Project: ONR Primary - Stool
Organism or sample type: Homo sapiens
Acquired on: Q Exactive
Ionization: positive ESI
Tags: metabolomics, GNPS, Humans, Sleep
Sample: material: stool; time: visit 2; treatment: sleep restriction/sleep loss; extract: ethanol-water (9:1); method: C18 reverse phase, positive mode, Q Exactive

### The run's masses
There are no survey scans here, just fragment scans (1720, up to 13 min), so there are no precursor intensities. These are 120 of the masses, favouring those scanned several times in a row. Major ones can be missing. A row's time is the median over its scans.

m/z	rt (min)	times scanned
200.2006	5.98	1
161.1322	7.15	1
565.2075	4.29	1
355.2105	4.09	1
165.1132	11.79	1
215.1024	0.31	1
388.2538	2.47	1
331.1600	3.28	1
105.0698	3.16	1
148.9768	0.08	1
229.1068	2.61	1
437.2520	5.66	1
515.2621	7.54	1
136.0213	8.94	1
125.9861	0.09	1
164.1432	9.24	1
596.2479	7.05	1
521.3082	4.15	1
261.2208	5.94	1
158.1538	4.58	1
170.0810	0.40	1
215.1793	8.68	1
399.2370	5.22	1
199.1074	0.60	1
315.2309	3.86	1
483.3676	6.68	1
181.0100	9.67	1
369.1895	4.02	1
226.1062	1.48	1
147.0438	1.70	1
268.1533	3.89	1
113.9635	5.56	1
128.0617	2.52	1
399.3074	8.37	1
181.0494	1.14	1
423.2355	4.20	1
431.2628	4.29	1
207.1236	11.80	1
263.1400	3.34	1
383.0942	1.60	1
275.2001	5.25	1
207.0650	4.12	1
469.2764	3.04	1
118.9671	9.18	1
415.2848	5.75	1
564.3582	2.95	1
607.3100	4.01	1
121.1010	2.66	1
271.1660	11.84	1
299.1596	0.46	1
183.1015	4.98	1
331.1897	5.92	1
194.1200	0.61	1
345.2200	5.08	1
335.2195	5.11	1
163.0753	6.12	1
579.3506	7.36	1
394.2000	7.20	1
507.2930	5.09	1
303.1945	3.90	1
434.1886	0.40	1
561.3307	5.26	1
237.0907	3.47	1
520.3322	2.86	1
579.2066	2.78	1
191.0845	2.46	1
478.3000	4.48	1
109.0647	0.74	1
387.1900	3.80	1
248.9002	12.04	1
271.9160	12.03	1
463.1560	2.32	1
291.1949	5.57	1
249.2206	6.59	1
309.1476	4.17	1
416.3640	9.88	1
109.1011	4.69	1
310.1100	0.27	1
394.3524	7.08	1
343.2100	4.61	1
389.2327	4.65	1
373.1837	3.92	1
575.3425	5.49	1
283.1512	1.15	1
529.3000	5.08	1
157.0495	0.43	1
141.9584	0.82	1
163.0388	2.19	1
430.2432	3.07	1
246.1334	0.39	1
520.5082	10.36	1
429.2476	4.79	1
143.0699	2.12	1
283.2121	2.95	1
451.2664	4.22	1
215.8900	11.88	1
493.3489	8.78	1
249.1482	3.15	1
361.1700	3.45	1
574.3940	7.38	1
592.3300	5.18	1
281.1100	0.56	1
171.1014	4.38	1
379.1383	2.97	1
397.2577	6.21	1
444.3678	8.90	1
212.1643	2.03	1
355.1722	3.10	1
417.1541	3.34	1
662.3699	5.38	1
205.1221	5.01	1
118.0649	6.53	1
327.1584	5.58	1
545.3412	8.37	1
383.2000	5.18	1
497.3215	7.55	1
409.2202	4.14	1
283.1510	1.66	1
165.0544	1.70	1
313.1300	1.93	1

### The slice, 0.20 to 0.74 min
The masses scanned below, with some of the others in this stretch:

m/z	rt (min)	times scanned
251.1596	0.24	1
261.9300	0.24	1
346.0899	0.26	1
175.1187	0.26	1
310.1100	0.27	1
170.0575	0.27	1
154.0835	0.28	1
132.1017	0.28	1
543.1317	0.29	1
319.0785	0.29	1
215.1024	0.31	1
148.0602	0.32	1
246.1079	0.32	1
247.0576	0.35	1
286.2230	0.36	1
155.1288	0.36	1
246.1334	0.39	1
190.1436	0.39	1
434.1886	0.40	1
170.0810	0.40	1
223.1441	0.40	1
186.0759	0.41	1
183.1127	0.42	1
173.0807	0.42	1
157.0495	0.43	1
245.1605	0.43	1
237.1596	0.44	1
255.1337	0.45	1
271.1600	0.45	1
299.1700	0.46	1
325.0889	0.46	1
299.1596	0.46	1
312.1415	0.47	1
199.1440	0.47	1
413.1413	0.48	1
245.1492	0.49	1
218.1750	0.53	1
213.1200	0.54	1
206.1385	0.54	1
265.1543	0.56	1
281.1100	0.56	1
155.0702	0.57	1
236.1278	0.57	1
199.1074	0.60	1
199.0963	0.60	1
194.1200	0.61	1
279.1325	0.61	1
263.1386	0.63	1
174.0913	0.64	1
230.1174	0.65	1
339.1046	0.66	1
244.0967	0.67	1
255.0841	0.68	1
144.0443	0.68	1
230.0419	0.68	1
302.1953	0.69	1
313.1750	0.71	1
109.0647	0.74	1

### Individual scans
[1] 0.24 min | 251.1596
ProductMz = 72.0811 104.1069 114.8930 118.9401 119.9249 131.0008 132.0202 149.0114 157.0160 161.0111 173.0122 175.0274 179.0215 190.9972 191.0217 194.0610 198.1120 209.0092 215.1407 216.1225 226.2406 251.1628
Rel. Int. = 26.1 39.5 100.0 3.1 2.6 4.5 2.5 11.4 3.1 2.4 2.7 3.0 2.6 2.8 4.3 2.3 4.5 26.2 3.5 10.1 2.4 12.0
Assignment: Composition C10H23N2O5+; not identified further. This scan alone may not settle the call.

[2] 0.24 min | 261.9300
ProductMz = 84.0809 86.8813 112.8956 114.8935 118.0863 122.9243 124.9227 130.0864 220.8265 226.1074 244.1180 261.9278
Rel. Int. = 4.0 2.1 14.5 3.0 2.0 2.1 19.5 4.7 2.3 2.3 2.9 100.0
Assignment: Likely inorganic or metal-containing ion. Confidence 0.65.

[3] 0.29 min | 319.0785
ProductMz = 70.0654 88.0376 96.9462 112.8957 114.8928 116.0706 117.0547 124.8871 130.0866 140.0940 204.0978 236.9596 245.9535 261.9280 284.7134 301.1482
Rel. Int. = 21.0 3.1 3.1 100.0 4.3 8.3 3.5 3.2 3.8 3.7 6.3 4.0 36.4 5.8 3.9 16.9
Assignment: Fragments with one fitting formula: 116.0706 C5H10NO2+, 70.0654 C4H8N+.

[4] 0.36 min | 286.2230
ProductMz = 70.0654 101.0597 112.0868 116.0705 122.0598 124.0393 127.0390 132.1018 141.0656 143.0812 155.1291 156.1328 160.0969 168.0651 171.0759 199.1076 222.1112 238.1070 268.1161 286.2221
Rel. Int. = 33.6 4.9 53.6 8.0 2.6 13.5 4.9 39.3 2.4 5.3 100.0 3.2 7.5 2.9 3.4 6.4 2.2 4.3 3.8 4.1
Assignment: Tentative composition C13H28N5O2+. The call may need more than this one scan. Confidence 0.70.
Peaks:
  286.2221: C13H28N5O2+ precursor
  155.1291: C7H15N4+
  143.0812: C6H11N2O2+
  132.1018: C6H14NO2+
  124.0393: C6H6NO2+
  116.0705: C5H10NO2+
  112.0868: C5H10N3+
  101.0597: C5H9O2+
  70.0654: C4H8N+

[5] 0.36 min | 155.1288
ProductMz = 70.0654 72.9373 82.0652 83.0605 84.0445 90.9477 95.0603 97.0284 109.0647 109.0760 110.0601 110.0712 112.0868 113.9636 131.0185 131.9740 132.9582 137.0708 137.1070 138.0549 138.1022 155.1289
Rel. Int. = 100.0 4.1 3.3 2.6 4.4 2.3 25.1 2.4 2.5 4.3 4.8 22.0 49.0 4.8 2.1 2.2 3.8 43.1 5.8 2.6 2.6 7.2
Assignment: Ion C7H15N4+, likely [M+H]+ of C7H14N4; structure open. Confidence 0.84.
Peaks:
  155.1289: C7H15N4+ precursor
  112.0868: C5H10N3+ (C2H5N lost)
  110.0712: C5H8N3+ (C2H7N lost)
  109.0760: C6H9N2+ (CH6N2 lost)
  95.0603: C5H7N2+ (C2H8N2 lost)
  70.0654: C4H8N+ (C3H7N3 lost)

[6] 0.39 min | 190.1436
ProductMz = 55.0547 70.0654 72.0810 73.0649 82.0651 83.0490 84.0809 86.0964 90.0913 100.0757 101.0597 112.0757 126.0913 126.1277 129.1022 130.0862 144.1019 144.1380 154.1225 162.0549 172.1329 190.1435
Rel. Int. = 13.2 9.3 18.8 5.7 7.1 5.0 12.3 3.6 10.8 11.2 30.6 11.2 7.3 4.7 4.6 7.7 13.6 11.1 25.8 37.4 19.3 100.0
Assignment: Ion C9H20NO3+, likely [M+H]+ of C9H19NO3; structure open. Confidence 0.96.
Peaks:
  190.1435: C9H20NO3+ precursor
  172.1329: C9H18NO2+ (H2O lost)
  154.1225: C9H16NO+ (2 H2O lost)
  144.1380: C8H18NO+ (CH2O2 lost)
  144.1019: C7H14NO2+ (C2H6O lost)
  130.0862: C6H12NO2+ (C3H8O lost)
  126.1277: C8H16N+ (CH2O2 + H2O lost)
  126.0913: C7H12NO+
  112.0757: C6H10NO+
  101.0597: C5H9O2+ (C4H11NO lost)
  100.0757: C5H10NO+ (C4H10O2 lost)
  90.0913: C4H12NO+
  86.0964: C5H12N+
  84.0809: C5H10N+
  83.0490: C5H7O+
  82.0651: C5H8N+
  73.0649: C4H9O+
  72.0810: C4H10N+
  70.0654: C4H8N+
  55.0547: C4H7+
Chance of each structure for C9H19NO3 [M+H]+:
  CC(O)C(C)NCCCCC(=O)O (in silico) 8%
  5-(4-hydroxybutylamino)pentanoic acid, O=C(O)CCCCNCCCCO 7%
  none of these 85%

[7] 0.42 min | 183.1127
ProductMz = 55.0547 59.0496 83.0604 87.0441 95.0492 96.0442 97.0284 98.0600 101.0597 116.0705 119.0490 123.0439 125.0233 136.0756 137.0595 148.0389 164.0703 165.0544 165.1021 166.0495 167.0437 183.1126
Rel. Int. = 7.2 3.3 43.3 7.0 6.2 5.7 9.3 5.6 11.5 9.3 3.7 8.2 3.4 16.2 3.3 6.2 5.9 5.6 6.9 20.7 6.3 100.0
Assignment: Ion C9H15N2O2+, likely [M+H]+ of C9H14N2O2; structure open. Confidence 0.80.
Peaks:
  183.1126: C9H15N2O2+ precursor
  165.1021: C9H13N2O+ (H2O lost)
  137.0595: C8H9O2+ (CH6N2 lost)
  136.0756: C8H10NO+ (CH5NO lost)
  123.0439: C7H7O2+ (C2H8N2 lost)
  119.0490: C8H7O+
  116.0705: C5H10NO2+ (C4H5N lost)
  101.0597: C5H9O2+ (C4H6N2 lost)
  98.0600: C5H8NO+ (C4H7NO lost)
  97.0284: C5H5O2+ (C4H10N2 lost)
  96.0442: C5H6NO+ (C4H9NO lost)
  95.0492: C6H7O+ (C3H8N2O lost)
  87.0441: C4H7O2+ (C5H8N2 lost)
  83.0604: C4H7N2+
  59.0496: C3H7O+
  55.0547: C4H7+

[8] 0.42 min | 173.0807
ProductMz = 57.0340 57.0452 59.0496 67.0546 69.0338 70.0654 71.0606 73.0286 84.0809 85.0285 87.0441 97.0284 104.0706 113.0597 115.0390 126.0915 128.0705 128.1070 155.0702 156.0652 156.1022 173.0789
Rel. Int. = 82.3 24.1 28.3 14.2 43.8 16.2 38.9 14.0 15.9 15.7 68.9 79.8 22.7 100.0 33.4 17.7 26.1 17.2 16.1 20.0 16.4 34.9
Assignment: The ion at 87.0441 would be the monomer if this is a proton-bound dimer. Neutral losses: H2O to 155.0702, C2H4O2 to 113.0597. Fragments with one fitting formula: 155.0702 C8H11O3+, 128.0705 C6H10NO2+, 115.0390 C5H7O3+, 113.0597 C6H9O2+, 104.0706 C4H10NO2+, 97.0284 C5H5O2+, 87.0441 C4H7O2+, 85.0285 C4H5O2+, 73.0286 C3H5O2+, 71.0606 C3H7N2+, 70.0654 C4H8N+, 69.0338 C4H5O+, 67.0546 C5H7+, 59.0496 C3H7O+, 57.0452 C2H5N2+, 57.0340 C3H5O+.

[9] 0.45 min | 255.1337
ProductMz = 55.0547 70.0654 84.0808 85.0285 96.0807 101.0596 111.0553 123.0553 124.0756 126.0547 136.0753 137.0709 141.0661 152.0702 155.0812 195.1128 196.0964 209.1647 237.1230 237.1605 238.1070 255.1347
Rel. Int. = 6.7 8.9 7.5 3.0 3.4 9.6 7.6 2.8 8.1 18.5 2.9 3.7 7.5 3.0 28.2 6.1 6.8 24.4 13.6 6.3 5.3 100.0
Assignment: Ion C12H19N2O4+, likely [M+H]+ of C12H18N2O4; structure open. Confidence 0.81.
Peaks:
  255.1347: C12H19N2O4+ precursor
  238.1070: C12H16NO4+ (NH3 lost)
  237.1230: C12H17N2O3+ (H2O lost)
  196.0964: C10H14NO3+ (C2H5NO lost)
  195.1128: C10H15N2O2+ (C2H4O2 lost)
  155.0812: C7H11N2O2+
  152.0702: C8H10NO2+
  141.0661: C6H9N2O2+
  137.0709: C7H9N2O+
  136.0753: C8H10NO+
  126.0547: C6H8NO2+
  124.0756: C7H10NO+
  123.0553: C6H7N2O+
  111.0553: C5H7N2O+
  101.0596: C5H9O2+
  96.0807: C6H10N+
  85.0285: C4H5O2+
  84.0808: C5H10N+
  70.0654: C4H8N+
  55.0547: C4H7+

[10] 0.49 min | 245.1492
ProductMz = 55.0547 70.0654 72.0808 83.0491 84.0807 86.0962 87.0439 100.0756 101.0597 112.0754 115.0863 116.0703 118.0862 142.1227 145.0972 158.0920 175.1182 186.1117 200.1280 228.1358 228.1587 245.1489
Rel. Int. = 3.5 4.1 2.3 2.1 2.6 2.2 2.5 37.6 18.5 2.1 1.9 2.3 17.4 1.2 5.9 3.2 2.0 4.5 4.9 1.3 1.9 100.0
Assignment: Ion C11H21N2O4+, likely [M+H]+ of C11H20N2O4; structure open. Confidence 0.71.
Peaks:
  245.1489: C11H21N2O4+ precursor
  200.1280: C10H18NO3+ (CH3NO lost)
  186.1117: C9H16NO3+ (C2H5NO lost)
  145.0972: C6H13N2O2+
  118.0862: C5H12NO2+
  116.0703: C5H10NO2+
  115.0863: C5H11N2O+
  112.0754: C6H10NO+
  101.0597: C5H9O2+
  100.0756: C5H10NO+
  87.0439: C4H7O2+
  86.0962: C5H12N+
  84.0807: C5H10N+
  83.0491: C5H7O+
  72.0808: C4H10N+
  70.0654: C4H8N+
  55.0547: C4H7+

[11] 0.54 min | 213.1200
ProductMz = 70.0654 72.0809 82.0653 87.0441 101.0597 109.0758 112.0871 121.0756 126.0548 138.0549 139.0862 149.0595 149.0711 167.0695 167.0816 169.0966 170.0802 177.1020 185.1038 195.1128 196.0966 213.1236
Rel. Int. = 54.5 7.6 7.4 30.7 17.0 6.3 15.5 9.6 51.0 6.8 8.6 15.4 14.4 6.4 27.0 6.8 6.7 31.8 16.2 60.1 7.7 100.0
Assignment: Fragments with one fitting formula: 139.0862 C7H11N2O+, 101.0597 C5H9O2+, 87.0441 C4H7O2+, 72.0809 C4H10N+, 70.0654 C4H8N+.

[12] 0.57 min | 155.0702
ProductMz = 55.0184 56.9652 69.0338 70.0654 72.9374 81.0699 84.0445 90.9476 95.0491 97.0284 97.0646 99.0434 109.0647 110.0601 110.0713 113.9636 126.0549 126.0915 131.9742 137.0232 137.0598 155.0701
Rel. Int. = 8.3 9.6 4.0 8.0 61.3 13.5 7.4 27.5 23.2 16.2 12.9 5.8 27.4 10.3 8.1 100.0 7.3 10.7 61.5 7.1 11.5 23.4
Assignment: Composition C8H11O3+; not identified further. Much of the strong signal is not assigned to this ion.

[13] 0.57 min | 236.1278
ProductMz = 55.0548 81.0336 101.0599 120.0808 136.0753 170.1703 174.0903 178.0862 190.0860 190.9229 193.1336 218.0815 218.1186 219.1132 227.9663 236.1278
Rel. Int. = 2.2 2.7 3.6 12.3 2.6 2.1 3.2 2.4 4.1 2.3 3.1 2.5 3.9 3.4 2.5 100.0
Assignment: Ion C13H18NO3+, likely [M+H]+ of C13H17NO3; structure open. Confidence 0.74.
Peaks:
  236.1278: C13H18NO3+ precursor
  190.0860: C11H12NO2+ (C2H6O lost)
  178.0862: C10H12NO2+ (C3H6O lost)
  174.0903: C11H12NO+ (C2H6O2 lost)
  136.0753: C8H10NO+
  120.0808: C8H10N+
  101.0599: C5H9O2+
  81.0336: C5H5O+
  55.0548: C4H7+

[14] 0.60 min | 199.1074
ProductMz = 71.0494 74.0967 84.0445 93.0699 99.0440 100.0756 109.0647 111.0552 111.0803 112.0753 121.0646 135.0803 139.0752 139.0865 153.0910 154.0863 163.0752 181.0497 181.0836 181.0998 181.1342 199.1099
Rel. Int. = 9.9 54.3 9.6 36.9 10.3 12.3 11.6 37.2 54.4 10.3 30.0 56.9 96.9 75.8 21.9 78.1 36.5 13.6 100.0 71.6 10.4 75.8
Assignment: Neutral losses: CH3NO to 154.0863, C2H4O2 to 139.0865. Fragments with one fitting formula: 154.0863 C8H12NO2+, 139.0865 C7H11N2O+, 135.0803 C9H11O+, 121.0646 C8H9O+, 112.0753 C6H10NO+, 111.0803 C7H11O+, 111.0552 C5H7N2O+, 109.0647 C7H9O+, 100.0756 C5H10NO+, 99.0440 C5H7O2+, 93.0699 C7H9+, 84.0445 C4H6NO+, 74.0967 C4H12N+, 71.0494 C4H7O+.

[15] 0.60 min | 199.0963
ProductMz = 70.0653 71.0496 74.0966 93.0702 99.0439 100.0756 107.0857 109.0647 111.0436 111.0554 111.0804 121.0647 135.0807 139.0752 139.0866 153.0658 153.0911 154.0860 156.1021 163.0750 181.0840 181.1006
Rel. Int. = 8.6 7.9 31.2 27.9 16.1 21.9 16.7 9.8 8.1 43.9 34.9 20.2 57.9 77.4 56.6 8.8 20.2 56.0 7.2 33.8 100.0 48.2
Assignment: Ion C10H15O4+, likely [M+H]+ of C10H14O4; structure open.

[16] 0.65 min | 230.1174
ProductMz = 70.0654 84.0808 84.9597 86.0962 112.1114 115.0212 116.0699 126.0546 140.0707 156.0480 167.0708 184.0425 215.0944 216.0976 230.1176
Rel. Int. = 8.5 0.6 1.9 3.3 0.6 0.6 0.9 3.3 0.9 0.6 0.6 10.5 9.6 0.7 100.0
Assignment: Tentative composition C14H16NO2+. The call may need more than this one scan. Confidence 0.82.
Peaks:
  230.1176: C14H16NO2+ precursor
  215.0944: C13H13NO2+•
  140.0707: C7H10NO2+ (C7H6 lost)
  126.0546: C6H8NO2+
  116.0699: C5H10NO2+
  84.0808: C5H10N+
  70.0654: C4H8N+

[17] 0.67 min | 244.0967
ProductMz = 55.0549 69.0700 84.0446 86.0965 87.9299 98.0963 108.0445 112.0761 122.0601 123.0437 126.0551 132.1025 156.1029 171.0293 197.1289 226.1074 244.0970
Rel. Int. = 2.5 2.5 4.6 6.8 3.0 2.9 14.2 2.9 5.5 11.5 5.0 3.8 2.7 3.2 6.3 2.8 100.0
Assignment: Ion C14H14NO3+, likely [M+H]+ of C14H13NO3; structure open. Confidence 0.81.
Peaks:
  244.0970: C14H14NO3+ precursor
  126.0551: C6H8NO2+
  123.0437: C7H7O2+
  122.0601: C7H8NO+
  112.0761: C6H10NO+
  108.0445: C6H6NO+
  84.0446: C4H6NO+
  69.0700: C5H9+
  55.0549: C4H7+

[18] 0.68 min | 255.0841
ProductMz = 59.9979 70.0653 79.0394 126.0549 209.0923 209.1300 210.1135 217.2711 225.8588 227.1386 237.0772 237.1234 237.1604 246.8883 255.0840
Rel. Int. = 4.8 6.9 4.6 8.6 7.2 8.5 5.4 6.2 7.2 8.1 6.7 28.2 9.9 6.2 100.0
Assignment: Fragments with one fitting formula: 126.0549 C6H8NO2+, 79.0394 C2H7O3+, 70.0653 C4H8N+.

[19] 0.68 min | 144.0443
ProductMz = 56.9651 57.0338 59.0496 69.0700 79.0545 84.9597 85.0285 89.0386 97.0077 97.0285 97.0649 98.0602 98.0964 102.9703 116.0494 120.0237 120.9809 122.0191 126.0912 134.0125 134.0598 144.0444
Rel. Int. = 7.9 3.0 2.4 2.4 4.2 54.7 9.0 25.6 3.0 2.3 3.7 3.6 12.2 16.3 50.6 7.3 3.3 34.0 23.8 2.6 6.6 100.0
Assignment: Tentative composition C9H6NO+.

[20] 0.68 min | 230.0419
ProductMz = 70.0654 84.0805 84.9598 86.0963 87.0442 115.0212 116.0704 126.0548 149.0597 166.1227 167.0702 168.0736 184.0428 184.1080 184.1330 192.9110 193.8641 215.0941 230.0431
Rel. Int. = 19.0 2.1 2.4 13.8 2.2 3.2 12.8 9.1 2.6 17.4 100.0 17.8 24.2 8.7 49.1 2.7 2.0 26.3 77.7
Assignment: Composition C10H9NNaO4+; not identified further. This ion alone may not settle the call.

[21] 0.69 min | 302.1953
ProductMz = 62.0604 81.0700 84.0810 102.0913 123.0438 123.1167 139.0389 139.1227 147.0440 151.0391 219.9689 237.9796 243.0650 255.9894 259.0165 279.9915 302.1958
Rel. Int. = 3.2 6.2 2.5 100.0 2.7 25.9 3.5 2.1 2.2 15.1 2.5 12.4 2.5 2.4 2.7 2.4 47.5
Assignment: Tentatively CC1(C)CC(OC(=O)CCC(=O)O)CC(C)(C)N1CCO (C15H27NO5, [M+H]+). Confidence 0.69.
Peaks:
  302.1958: C15H28NO5+ precursor
  151.0391: C8H7O3+
  123.1167: C9H15+
  102.0913: C5H12NO+
  81.0700: C6H9+
Chance of each structure for C15H27NO5 [M+H]+:
  CC1(C)CC(OC(=O)CCC(=O)O)CC(C)(C)N1CCO 69%
  none of these 31%

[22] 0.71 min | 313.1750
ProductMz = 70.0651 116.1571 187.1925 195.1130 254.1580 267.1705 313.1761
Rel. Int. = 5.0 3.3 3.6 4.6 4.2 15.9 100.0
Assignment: Tentative composition C15H25N2O5+. Confidence 0.68.
Peaks:
  313.1761: C15H25N2O5+ precursor
  267.1705: C14H23N2O3+ (CH2O2 lost)
  195.1130: C10H15N2O2+
  70.0651: C4H8N+

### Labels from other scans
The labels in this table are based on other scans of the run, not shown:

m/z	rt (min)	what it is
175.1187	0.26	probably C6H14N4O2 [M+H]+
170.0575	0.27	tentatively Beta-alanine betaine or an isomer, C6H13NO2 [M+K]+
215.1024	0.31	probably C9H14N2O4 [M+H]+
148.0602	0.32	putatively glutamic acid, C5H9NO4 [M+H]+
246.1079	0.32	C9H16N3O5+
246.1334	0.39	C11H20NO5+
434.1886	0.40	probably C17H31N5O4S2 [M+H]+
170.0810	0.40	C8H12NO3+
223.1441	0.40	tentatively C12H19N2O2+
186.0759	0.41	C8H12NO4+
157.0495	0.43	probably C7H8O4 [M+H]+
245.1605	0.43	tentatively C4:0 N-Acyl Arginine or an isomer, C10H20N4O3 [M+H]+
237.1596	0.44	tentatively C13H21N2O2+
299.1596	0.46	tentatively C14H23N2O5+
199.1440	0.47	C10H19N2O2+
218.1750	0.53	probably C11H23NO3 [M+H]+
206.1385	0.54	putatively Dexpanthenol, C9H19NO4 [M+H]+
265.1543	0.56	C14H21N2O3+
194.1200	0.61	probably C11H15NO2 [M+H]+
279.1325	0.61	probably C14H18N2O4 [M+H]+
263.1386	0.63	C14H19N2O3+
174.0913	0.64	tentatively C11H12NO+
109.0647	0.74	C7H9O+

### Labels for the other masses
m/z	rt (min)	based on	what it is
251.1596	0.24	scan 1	probably C10H23N2O5+
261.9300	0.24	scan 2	probably an inorganic or metal-containing ion
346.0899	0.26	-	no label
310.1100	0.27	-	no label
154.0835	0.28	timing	probably [M+Na]+ of the molecule that gives 170.0575 (tentatively Beta-alanine betaine or an isomer)
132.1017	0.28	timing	probably [M+H]+ of the molecule that gives 170.0575 (tentatively Beta-alanine betaine or an isomer)
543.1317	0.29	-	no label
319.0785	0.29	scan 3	no label
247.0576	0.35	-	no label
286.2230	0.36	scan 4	tentatively C13H28N5O2+
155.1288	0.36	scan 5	probably C7H14N4 [M+H]+
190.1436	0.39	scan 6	probably C9H19NO3 [M+H]+
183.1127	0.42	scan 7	probably C9H14N2O2 [M+H]+
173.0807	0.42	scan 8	no label
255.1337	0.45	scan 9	probably C12H18N2O4 [M+H]+
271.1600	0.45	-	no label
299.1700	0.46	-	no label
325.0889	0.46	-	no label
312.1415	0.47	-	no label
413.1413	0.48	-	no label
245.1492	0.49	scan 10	probably C11H20N2O4 [M+H]+
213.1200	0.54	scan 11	no label
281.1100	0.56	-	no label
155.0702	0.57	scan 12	probably C8H11O3+ (the spectrum may be mixed)
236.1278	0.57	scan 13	probably C13H17NO3 [M+H]+
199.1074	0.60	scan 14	no label
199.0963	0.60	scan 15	probably C10H14O4 [M+H]+
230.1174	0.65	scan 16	tentatively C14H16NO2+
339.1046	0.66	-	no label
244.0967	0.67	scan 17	probably C14H13NO3 [M+H]+
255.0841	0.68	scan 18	no label
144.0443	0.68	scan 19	tentatively C9H6NO+
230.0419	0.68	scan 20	probably C10H9NNaO4+
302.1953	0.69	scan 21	tentatively CC1(C)CC(OC(=O)CCC(=O)O)CC(C)(C)N1CCO, C15H27NO5 [M+H]+, usually a lab contaminant
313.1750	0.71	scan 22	tentatively C15H25N2O5+

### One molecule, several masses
- At 0.27 min, 3 masses probably come from one molecule, tentatively Beta-alanine betaine or an isomer (C6H13NO2): 170.0575 [M+K]+, 132.1017 [M+H]+ and 154.0835 [M+Na]+.